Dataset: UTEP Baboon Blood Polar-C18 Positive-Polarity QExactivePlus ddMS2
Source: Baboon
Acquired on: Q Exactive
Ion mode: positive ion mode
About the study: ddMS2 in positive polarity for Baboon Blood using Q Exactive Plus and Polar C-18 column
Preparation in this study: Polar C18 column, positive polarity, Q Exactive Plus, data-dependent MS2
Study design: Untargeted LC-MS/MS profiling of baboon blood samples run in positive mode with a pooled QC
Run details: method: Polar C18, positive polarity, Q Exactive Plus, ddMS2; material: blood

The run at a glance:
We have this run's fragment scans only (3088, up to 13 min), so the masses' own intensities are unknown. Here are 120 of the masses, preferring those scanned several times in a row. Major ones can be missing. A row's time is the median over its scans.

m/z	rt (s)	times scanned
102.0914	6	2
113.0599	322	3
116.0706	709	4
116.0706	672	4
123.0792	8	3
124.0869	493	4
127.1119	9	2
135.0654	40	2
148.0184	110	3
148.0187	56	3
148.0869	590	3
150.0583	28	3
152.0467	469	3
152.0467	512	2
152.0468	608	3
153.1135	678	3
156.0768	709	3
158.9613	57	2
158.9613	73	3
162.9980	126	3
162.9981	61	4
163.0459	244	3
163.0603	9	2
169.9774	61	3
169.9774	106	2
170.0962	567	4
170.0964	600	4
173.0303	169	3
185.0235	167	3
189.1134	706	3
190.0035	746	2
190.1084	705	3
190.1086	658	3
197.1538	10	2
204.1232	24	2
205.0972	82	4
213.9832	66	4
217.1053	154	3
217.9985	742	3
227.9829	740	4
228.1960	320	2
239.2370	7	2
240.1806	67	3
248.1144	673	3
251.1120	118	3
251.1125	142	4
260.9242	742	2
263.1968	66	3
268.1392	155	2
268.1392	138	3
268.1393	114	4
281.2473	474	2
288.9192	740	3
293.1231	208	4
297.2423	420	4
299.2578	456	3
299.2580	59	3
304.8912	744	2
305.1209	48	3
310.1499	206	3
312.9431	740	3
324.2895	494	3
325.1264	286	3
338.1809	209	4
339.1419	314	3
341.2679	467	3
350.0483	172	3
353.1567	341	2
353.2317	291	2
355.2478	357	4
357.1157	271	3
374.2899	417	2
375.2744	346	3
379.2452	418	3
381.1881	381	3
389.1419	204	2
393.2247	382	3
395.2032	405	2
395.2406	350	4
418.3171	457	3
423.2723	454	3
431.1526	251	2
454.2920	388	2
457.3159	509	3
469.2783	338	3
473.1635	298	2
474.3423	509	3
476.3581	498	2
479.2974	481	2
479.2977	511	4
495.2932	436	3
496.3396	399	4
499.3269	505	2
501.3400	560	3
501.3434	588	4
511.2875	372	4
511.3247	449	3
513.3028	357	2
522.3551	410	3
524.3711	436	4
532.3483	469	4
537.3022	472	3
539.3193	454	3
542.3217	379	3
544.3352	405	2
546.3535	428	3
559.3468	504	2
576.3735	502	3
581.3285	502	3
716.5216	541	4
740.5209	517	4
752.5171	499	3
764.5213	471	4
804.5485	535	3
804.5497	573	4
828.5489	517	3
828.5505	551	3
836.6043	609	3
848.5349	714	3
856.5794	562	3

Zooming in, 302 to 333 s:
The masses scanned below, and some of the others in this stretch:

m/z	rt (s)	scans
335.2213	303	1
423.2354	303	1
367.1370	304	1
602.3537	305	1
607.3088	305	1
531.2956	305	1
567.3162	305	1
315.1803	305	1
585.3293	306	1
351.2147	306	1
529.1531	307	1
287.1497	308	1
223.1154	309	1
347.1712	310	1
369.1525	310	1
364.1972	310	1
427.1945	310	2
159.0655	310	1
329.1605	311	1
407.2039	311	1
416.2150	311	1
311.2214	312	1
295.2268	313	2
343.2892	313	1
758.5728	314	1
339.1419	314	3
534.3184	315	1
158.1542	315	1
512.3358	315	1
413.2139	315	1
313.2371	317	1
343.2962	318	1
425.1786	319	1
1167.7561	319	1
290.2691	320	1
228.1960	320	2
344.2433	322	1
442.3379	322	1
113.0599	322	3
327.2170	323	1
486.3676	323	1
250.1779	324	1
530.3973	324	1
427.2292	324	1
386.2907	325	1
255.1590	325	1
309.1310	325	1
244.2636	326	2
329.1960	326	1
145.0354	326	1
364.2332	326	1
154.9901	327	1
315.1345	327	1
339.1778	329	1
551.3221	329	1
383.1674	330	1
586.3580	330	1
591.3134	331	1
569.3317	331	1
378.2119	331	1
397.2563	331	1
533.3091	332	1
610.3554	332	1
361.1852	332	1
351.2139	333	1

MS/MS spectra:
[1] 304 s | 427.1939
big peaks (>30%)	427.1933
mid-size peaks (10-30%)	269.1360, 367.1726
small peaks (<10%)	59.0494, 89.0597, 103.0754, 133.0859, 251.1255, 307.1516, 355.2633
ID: Best ion formula, uncertain: C19H32NaO9+.
Peak formulas, by exact mass: m/z 427.1933 C19H32NaO9+ (precursor); m/z 367.1726 C17H28NaO7+ (loss of C2H4O2); m/z 307.1516 C15H24NaO5+; m/z 269.1360 C12H22NaO5+; m/z 251.1255 C12H20NaO4+; m/z 133.0859 C6H13O3+; m/z 103.0754 C5H11O2+; m/z 89.0597 C4H9O2+; m/z 59.0494 C3H7O+

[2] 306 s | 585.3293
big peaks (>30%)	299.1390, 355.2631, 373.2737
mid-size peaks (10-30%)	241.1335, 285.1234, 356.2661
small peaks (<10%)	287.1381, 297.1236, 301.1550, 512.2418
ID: [M+H]+ of C30H48O11; a weak lead is Cholic acid glucuronide, CC(CCC(=O)O)C1CCC2C3C(O)CC4CC(OC5OC(C(=O)O)C(O)C(O)C5O)CCC4(C)C3CC(O)C12C or something close to it. A better scan would help confirm this.
Peak formulas, by exact mass: m/z 373.2737 C24H37O3+; m/z 355.2631 C24H35O2+

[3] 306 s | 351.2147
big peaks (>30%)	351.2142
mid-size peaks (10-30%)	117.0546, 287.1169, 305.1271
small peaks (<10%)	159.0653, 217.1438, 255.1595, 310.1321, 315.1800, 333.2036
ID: Neutral losses: H2O to 333.2036. Low-mass fragments fit 159.0653 C7H11O4+, 117.0546 C5H9O3+.

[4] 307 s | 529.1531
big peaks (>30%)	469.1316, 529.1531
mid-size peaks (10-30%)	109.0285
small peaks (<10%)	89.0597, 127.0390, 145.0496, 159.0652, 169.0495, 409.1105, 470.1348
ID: [M+Na]+ of C21H30O14; a weak lead is CC(=O)OCC(COC(C)=O)OC1OC(COC(C)=O)C(OC(C)=O)C(OC(C)=O)C1OC(C)=O or something close to it.
Peak formulas, by exact mass: m/z 529.1531 C21H30NaO14+ (precursor); m/z 469.1316 C19H26NaO12+ (loss of C2H4O2); m/z 409.1105 C17H22NaO10+; m/z 169.0495 C8H9O4+; m/z 159.0652 C7H11O4+; m/z 145.0496 C6H9O4+; m/z 127.0390 C6H7O3+; m/z 109.0285 C6H5O2+; m/z 89.0597 C4H9O2+
Candidates for C21H30O14 [M+Na]+, with the chance of each: CC(=O)OCC(COC(C)=O)OC1OC(COC(C)=O)C(OC(C)=O)C(OC(C)=O)C1OC(C)=O, p=0.18; CC(=O)OCC(COC1OC(COC(C)=O)C(OC(C)=O)C(OC(C)=O)C1OC(C)=O)OC(C)=O, p=0.11; COC1OC(C(OC(C)=O)C(COC(C)=O)OC(C)=O)C(OC(C)=O)C(OC(C)=O)C1OC(C)=O, p=0.10; Perseitol Heptaacetate, CC(=O)OCC(OC(C)=O)C(OC(C)=O)C(OC(C)=O)C(OC(C)=O)C(COC(C)=O)OC(C)=O, p=0.05; not listed, p=0.56

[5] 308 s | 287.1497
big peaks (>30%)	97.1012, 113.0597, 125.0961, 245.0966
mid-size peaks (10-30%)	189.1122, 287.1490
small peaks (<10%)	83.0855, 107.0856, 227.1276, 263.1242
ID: C14H23O6+; most likely C14H22O6 as [M+H]+. No structure assigned.
Peak formulas, by exact mass: m/z 287.1490 C14H23O6+ (precursor); m/z 227.1276 C12H19O4+ (loss of C2H4O2); m/z 189.1122 C9H17O4+ (loss of C5H6O2); m/z 125.0961 C8H13O+; m/z 113.0597 C6H9O2+; m/z 107.0856 C8H11+; m/z 97.1012 C7H13+; m/z 83.0855 C6H11+

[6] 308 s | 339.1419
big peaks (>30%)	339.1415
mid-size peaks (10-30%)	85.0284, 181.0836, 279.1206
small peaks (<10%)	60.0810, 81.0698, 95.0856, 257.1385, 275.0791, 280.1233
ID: Best ion formula, uncertain: C15H24NaO7+.
Peak formulas, by exact mass: m/z 339.1415 C15H24NaO7+ (precursor); m/z 279.1206 C13H20NaO5+ (loss of C2H4O2); m/z 257.1385 C13H21O5+ (loss of C2H3NaO2); m/z 181.0836 C8H14NaO3+; m/z 95.0856 C7H11+; m/z 85.0284 C4H5O2+; m/z 81.0698 C6H9+

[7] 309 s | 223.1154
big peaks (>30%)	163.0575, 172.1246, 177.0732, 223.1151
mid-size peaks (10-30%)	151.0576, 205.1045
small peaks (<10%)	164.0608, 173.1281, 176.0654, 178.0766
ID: Best ion formula, uncertain: C13H19OS+.
Peak formulas, by exact mass: m/z 223.1151 C13H19OS+ (precursor); m/z 205.1045 C13H17S+ (loss of H2O); m/z 177.0732 C11H13S+ (loss of C2H6O); m/z 172.1246 C13H16+•; m/z 163.0575 C10H11S+ (loss of C3H8O); m/z 151.0576 C9H11S+ (loss of C4H8O)

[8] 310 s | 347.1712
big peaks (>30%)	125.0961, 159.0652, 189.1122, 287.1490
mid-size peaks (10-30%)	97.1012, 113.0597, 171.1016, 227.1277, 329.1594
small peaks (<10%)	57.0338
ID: Best ion formula, uncertain: C16H27O8+.
Peak formulas, by exact mass: m/z 329.1594 C16H25O7+ (loss of H2O); m/z 287.1490 C14H23O6+ (loss of C2H4O2); m/z 227.1277 C12H19O4+; m/z 189.1122 C9H17O4+; m/z 171.1016 C9H15O3+; m/z 159.0652 C7H11O4+; m/z 125.0961 C8H13O+; m/z 113.0597 C6H9O2+; m/z 97.1012 C7H13+; m/z 57.0338 C3H5O+

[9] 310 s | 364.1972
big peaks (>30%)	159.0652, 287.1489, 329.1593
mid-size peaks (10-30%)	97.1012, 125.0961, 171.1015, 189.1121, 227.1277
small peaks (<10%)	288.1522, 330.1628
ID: Best ion formula, uncertain: C16H30NO8+.
Peak formulas, by exact mass: m/z 329.1593 C16H25O7+ (loss of H2O + NH3); m/z 287.1489 C14H23O6+ (loss of C2H7NO2); m/z 227.1277 C12H19O4+; m/z 189.1121 C9H17O4+; m/z 171.1015 C9H15O3+; m/z 159.0652 C7H11O4+; m/z 125.0961 C8H13O+; m/z 97.1012 C7H13+

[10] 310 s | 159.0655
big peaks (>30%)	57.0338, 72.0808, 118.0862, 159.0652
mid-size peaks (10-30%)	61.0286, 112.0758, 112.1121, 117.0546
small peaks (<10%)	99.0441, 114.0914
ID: Composition C7H11O4+; not identified further. May be an in-source fragment.

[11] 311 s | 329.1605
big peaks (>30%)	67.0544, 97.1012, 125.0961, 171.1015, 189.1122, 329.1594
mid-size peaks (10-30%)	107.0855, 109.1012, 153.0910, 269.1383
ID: Best ion formula, uncertain: C16H25O7+. Another ion of the same compound would help confirm this.
Peak formulas, by exact mass: m/z 329.1594 C16H25O7+ (precursor); m/z 269.1383 C14H21O5+ (loss of C2H4O2); m/z 189.1122 C9H17O4+; m/z 171.1015 C9H15O3+; m/z 153.0910 C9H13O2+; m/z 125.0961 C8H13O+; m/z 109.1012 C8H13+; m/z 107.0855 C8H11+; m/z 97.1012 C7H13+; m/z 67.0544 C5H7+

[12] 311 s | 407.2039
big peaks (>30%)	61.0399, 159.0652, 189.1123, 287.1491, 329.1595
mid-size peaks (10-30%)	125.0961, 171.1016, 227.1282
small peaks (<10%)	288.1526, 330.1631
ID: Low-mass fragments fit 171.1016 C9H15O3+, 159.0652 C7H11O4+, 125.0961 C8H13O+.

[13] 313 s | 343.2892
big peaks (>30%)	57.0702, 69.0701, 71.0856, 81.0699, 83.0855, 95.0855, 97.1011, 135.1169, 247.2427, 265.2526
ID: Low-mass fragments fit 135.1169 C10H15+, 97.1011 C7H13+, 95.0855 C7H11+, 83.0855 C6H11+, 81.0699 C6H9+, 71.0856 C5H11+, 69.0701 C5H9+, 57.0702 C4H9+.

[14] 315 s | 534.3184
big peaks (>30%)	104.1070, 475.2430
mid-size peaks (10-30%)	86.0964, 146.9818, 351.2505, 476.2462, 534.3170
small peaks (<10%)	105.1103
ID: A weak lead: LPC 16:0;O, C24H50NO8P, [M+Na]+.
Peak formulas, by exact mass: m/z 534.3170 C24H50NNaO8P+ (precursor); m/z 475.2430 C21H41NaO8P+ (loss of C3H9N); m/z 351.2505 C19H36NaO4+; m/z 146.9818 C2H5NaO4P+; m/z 104.1070 C5H14NO+; m/z 86.0964 C5H12N+

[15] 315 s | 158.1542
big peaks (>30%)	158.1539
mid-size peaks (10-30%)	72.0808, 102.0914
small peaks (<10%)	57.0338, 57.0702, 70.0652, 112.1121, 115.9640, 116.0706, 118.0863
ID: C9H20NO+; most likely C9H19NO as [M+H]+. No structure assigned.
Peak formulas, by exact mass: m/z 158.1539 C9H20NO+ (precursor); m/z 112.1121 C7H14N+ (loss of C2H6O); m/z 102.0914 C5H12NO+ (loss of C4H8); m/z 72.0808 C4H10N+ (loss of C5H10O); m/z 70.0652 C4H8N+ (loss of C5H12O); m/z 57.0702 C4H9+; m/z 57.0338 C3H5O+

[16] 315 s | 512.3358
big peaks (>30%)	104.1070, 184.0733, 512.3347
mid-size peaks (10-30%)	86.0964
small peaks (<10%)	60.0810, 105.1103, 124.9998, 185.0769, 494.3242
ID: Elutes with scan 14, and together they fit one molecule, C24H50NO8P, as [M+Na]+ there and [M+H]+ here. A weak lead: LPC 16:0;O, C24H50NO8P, [M+H]+.
Peak formulas, by exact mass: m/z 512.3347 C24H51NO8P+ (precursor); m/z 494.3242 C24H49NO7P+ (loss of H2O); m/z 184.0733 C5H15NO4P+; m/z 124.9998 C2H6O4P+; m/z 104.1070 C5H14NO+; m/z 86.0964 C5H12N+; m/z 60.0810 C3H10N+

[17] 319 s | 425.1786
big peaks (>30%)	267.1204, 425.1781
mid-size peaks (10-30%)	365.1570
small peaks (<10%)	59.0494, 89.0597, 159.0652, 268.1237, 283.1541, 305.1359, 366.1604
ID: Candidate ion formulas, none certain: C19H30NaO9+ 0.20. Neutral losses: C2H4O2 to 365.1570. Low-mass fragments fit 89.0597 C4H9O2+, 59.0494 C3H7O+.

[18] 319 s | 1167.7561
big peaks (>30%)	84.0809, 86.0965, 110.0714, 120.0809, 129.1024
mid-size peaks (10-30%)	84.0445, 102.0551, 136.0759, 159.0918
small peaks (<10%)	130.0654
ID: Low-mass fragments fit 159.0918 C10H11N2+, 136.0759 C8H10NO+, 130.0654 C9H8N+, 129.1024 C6H13N2O+, 120.0809 C8H10N+, 110.0714 C5H8N3+, 102.0551 C4H8NO2+, 86.0965 C5H12N+, 84.0809 C5H10N+, 84.0445 C4H6NO+.

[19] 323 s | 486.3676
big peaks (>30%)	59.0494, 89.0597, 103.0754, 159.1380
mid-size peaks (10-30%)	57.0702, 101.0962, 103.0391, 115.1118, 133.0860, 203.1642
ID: Low-mass fragments fit 159.1380 C9H19O2+, 133.0860 C6H13O3+, 115.1118 C7H15O+, 103.0754 C5H11O2+, 103.0391 C4H7O3+, 101.0962 C6H13O+, 89.0597 C4H9O2+, 59.0494 C3H7O+, 57.0702 C4H9+.

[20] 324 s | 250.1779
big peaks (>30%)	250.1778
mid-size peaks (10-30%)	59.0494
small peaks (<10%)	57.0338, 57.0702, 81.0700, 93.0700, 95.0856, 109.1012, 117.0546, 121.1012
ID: [M+Na]+ of C13H25NO2; a weak lead is 13-aminotridec-8-enoic acid, NCCCCC=CCCCCCCC(=O)O or something close to it. Likely class: Fatty Acyls. Another ion of the same compound would help confirm this.
Peak formulas, by exact mass: m/z 250.1778 C13H25NNaO2+ (precursor); m/z 121.1012 C9H13+; m/z 109.1012 C8H13+; m/z 95.0856 C7H11+; m/z 93.0700 C7H9+; m/z 81.0700 C6H9+; m/z 59.0494 C3H7O+; m/z 57.0702 C4H9+; m/z 57.0338 C3H5O+

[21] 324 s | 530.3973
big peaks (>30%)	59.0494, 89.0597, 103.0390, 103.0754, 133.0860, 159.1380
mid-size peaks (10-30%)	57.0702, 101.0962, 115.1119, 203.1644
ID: Low-mass fragments fit 159.1380 C9H19O2+, 133.0860 C6H13O3+, 115.1119 C7H15O+, 103.0754 C5H11O2+, 103.0390 C4H7O3+, 101.0962 C6H13O+, 89.0597 C4H9O2+, 59.0494 C3H7O+, 57.0702 C4H9+.

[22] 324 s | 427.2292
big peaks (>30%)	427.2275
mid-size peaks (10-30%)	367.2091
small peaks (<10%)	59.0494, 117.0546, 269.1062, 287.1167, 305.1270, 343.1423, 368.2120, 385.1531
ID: Neutral losses: C2H4O2 to 367.2091. Low-mass fragments fit 117.0546 C5H9O3+, 59.0494 C3H7O+.

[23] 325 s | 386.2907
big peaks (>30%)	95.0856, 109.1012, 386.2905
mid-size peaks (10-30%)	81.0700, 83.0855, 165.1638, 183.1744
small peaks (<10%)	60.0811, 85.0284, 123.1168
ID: C21H40NO5+; most likely C21H39NO5 as [M+H]+. No structure assigned.
Peak formulas, by exact mass: m/z 386.2905 C21H40NO5+ (precursor); m/z 183.1744 C12H23O+; m/z 165.1638 C12H21+; m/z 123.1168 C9H15+; m/z 109.1012 C8H13+; m/z 95.0856 C7H11+; m/z 85.0284 C4H5O2+; m/z 83.0855 C6H11+; m/z 81.0700 C6H9+; m/z 60.0811 C3H10N+

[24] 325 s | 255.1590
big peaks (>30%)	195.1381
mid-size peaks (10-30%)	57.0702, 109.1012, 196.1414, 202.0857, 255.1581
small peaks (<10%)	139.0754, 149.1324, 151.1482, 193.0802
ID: C14H23O4+; most likely C14H22O4 as [M+H]+. No structure assigned.
Peak formulas, by exact mass: m/z 255.1581 C14H23O4+ (precursor); m/z 195.1381 C12H19O2+ (loss of C2H4O2); m/z 151.1482 C11H19+; m/z 149.1324 C11H17+; m/z 139.0754 C8H11O2+; m/z 109.1012 C8H13+; m/z 57.0702 C4H9+

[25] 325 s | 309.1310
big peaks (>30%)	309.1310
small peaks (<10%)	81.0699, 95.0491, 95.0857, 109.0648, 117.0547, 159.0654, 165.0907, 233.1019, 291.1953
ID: Best ion formula, uncertain: C14H22NaO6+. Another ion of the same compound would help confirm this.
Peak formulas, by exact mass: m/z 309.1310 C14H22NaO6+ (precursor); m/z 233.1019 C10H17O6+ (loss of C4H5Na); m/z 165.0907 C10H13O2+; m/z 159.0654 C7H11O4+; m/z 117.0547 C5H9O3+; m/z 109.0648 C7H9O+; m/z 95.0857 C7H11+; m/z 95.0491 C6H7O+; m/z 81.0699 C6H9+

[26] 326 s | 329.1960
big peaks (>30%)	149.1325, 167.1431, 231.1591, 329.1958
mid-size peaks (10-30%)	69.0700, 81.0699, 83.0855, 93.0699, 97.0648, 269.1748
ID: Best ion formula, uncertain: C17H29O6+.
Peak formulas, by exact mass: m/z 329.1958 C17H29O6+ (precursor); m/z 269.1748 C15H25O4+ (loss of C2H4O2); m/z 231.1591 C12H23O4+ (loss of C5H6O2); m/z 167.1431 C11H19O+; m/z 149.1325 C11H17+; m/z 97.0648 C6H9O+; m/z 93.0699 C7H9+; m/z 83.0855 C6H11+; m/z 81.0699 C6H9+; m/z 69.0700 C5H9+

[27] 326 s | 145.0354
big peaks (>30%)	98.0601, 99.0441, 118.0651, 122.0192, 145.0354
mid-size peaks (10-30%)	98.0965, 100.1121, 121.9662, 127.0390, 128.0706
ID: Low-mass fragments fit 99.0441 C5H7O2+.

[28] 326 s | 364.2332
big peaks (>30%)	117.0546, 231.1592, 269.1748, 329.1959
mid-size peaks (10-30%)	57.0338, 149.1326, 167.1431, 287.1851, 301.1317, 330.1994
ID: Best ion formula, uncertain: C17H34NO7+.
Peak formulas, by exact mass: m/z 329.1959 C17H29O6+ (loss of H2O + NH3); m/z 287.1851 C15H27O5+ (loss of C2H7NO2); m/z 269.1748 C15H25O4+; m/z 231.1592 C12H23O4+; m/z 167.1431 C11H19O+; m/z 149.1326 C11H17+; m/z 117.0546 C5H9O3+; m/z 57.0338 C3H5O+

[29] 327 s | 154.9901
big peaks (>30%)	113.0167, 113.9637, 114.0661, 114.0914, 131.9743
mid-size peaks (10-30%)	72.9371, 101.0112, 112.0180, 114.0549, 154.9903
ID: No annotation.

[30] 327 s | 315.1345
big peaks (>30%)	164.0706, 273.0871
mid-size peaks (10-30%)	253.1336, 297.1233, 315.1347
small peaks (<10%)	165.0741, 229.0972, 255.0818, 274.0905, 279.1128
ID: C17H19N2O4+; most likely C17H18N2O4 as [M+H]+. No structure assigned.
Peak formulas, by exact mass: m/z 315.1347 C17H19N2O4+ (precursor); m/z 297.1233 C17H17N2O3+ (loss of H2O); m/z 279.1128 C17H15N2O2+ (loss of 2 H2O); m/z 273.0871 C14H13N2O4+ (loss of C3H6); m/z 253.1336 C16H17N2O+ (loss of CH2O3); m/z 229.0972 C13H13N2O2+ (loss of C4H6O2); m/z 164.0706 C9H10NO2+

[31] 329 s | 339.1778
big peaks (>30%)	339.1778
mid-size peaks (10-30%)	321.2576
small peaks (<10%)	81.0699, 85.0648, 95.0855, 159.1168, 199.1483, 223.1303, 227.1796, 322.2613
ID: Best ion formula, uncertain: C16H28NaO6+. A better scan would help confirm this.

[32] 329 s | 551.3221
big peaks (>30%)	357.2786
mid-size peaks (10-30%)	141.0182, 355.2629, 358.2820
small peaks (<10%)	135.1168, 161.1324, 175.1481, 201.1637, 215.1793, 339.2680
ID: Composition C30H47O9+; not identified further. Likely class: Steroids and steroid derivatives.
Peak formulas, by exact mass: m/z 357.2786 C24H37O2+; m/z 355.2629 C24H35O2+; m/z 339.2680 C24H35O+; m/z 215.1793 C16H23+; m/z 201.1637 C15H21+; m/z 175.1481 C13H19+; m/z 161.1324 C12H17+; m/z 141.0182 C6H5O4+; m/z 135.1168 C10H15+

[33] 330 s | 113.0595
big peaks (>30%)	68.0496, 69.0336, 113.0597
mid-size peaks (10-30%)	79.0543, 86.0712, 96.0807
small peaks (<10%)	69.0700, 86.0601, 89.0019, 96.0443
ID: Composition C6H9O2+; not identified further. May be an in-source fragment.

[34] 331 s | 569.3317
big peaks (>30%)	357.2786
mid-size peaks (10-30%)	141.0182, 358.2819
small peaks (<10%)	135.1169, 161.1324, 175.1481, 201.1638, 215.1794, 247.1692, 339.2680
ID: 23-carboxy-7-hydroxy-24-norcholan-3-yl b-D-glucopyranosiduronic acid, C30H48O10, [M+H]+, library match (level 2). SMILES CC(CCC(=O)O)C1CCC2C3C(O)CC4CC(OC5OC(C(=O)O)C(O)C(O)C5O)CCC4(C)C3CCC12C Could also be CC(CCC(=O)O)C1CCC2C3CCC4CC(OC5OC(C(=O)O)C(O)C(O)C5O)CCC4(C)C3CC(O)C12C. Class: Lipids and lipid-like molecules / Steroids and steroid derivatives.
Peak formulas, by exact mass: m/z 357.2786 C24H37O2+; m/z 339.2680 C24H35O+; m/z 247.1692 C16H23O2+; m/z 215.1794 C16H23+; m/z 201.1638 C15H21+; m/z 175.1481 C13H19+; m/z 161.1324 C12H17+; m/z 141.0182 C6H5O4+; m/z 135.1169 C10H15+

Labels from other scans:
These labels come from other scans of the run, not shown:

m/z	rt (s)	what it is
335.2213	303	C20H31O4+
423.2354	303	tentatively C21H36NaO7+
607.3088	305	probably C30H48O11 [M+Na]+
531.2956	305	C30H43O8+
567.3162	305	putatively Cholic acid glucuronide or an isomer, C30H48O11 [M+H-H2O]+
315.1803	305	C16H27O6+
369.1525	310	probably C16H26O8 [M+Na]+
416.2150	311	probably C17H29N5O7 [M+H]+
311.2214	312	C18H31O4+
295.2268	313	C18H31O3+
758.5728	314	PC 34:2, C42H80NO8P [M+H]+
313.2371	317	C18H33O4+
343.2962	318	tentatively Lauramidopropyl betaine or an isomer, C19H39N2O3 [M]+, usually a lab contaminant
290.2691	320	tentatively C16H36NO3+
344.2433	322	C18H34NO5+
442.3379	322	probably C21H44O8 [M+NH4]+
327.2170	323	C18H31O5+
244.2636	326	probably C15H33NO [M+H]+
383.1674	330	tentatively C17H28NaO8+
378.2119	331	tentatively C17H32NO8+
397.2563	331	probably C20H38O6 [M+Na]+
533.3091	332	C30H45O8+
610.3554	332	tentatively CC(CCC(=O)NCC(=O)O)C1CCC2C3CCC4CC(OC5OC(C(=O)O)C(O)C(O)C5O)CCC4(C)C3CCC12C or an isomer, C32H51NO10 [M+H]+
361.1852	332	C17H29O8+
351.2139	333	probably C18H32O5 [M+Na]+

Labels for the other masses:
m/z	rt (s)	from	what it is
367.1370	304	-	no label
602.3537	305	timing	probably [M+NH4]+ of the molecule that gives 585.3293 (tentatively Cholic acid glucuronide or an isomer)
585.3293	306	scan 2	tentatively Cholic acid glucuronide or an isomer, C30H48O11 [M+H]+
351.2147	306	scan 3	no label
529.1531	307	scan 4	tentatively CC(=O)OCC(COC(C)=O)OC1OC(COC(C)=O)C(OC(C)=O)C(OC(C)=O)C1OC(C)=O or an isomer, C21H30O14 [M+Na]+
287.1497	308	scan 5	probably C14H22O6 [M+H]+
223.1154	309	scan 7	tentatively C13H19OS+
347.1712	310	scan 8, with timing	probably [M+H]+ of the molecule that gives 369.1525 (C16H26O8)
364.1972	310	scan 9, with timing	probably [M+NH4]+ of the molecule that gives 369.1525 (C16H26O8)
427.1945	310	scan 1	tentatively C19H32NaO9+
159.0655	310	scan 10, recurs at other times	probably C7H11O4+ (perhaps background, or a peak's tail)
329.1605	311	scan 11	tentatively C16H25O7+
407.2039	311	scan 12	no label
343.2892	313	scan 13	no label
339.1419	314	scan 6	tentatively C15H24NaO7+
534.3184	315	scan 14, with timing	probably [M+Na]+ of the molecule that gives 512.3358 (tentatively LPC 16:0;O)
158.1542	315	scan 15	probably C9H19NO [M+H]+
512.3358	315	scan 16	tentatively LPC 16:0;O, C24H50NO8P [M+H]+
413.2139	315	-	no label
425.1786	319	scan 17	no label
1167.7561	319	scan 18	no label
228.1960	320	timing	probably [M+H]+ of the molecule that gives 250.1779 (tentatively 13-aminotridec-8-enoic acid or an isomer)
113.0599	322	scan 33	probably C6H9O2+
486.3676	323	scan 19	no label
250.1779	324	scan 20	tentatively 13-aminotridec-8-enoic acid or an isomer, C13H25NO2 [M+Na]+
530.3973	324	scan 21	no label
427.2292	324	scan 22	no label
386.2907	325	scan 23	probably C21H39NO5 [M+H]+
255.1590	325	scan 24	probably C14H22O4 [M+H]+
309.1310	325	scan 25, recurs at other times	tentatively C14H22NaO6+ (perhaps background, or a peak's tail)
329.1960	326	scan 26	tentatively C17H29O6+
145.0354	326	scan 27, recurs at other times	no label (perhaps background, or a peak's tail)
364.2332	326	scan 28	tentatively C17H34NO7+
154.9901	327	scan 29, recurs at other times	no label (perhaps background, or a peak's tail)
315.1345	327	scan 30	probably C17H18N2O4 [M+H]+
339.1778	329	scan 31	tentatively C16H28NaO6+
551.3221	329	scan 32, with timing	probably [M+H-H2O]+ of the molecule that gives 569.3317 (C30H48O10)
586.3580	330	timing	probably [M+NH4]+ of the molecule that gives 569.3317 (C30H48O10)
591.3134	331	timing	probably [M+Na]+ of the molecule that gives 569.3317 (C30H48O10)
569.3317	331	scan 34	putatively 23-carboxy-7-hydroxy-24-norcholan-3-yl b-D-glucopyranosiduronic acid or an isomer, C30H48O10 [M+H]+

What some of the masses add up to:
- At 306 s, 2 masses probably come from one molecule, tentatively Cholic acid glucuronide or an isomer (C30H48O11): 585.3293 [M+H]+ and 602.3537 [M+NH4]+.
- At 310 s, 3 masses probably come from one molecule, C16H26O8: 369.1525 [M+Na]+, 347.1712 [M+H]+ and 364.1972 [M+NH4]+.
- At 315 s, 2 masses probably come from one molecule, tentatively LPC 16:0;O (C24H50NO8P): 512.3358 [M+H]+ and 534.3184 [M+Na]+.
- At 324 s, 2 masses probably come from one molecule, tentatively 13-aminotridec-8-enoic acid or an isomer (C13H25NO2): 250.1779 [M+Na]+ and 228.1960 [M+H]+.
- At 331 s, 4 masses probably come from one molecule, putatively 23-carboxy-7-hydroxy-24-norcholan-3-yl b-D-glucopyranosiduronic acid or an isomer (C30H48O10): 569.3317 [M+H]+, 591.3134 [M+Na]+, 586.3580 [M+NH4]+ and 551.3221 [M+H-H2O]+.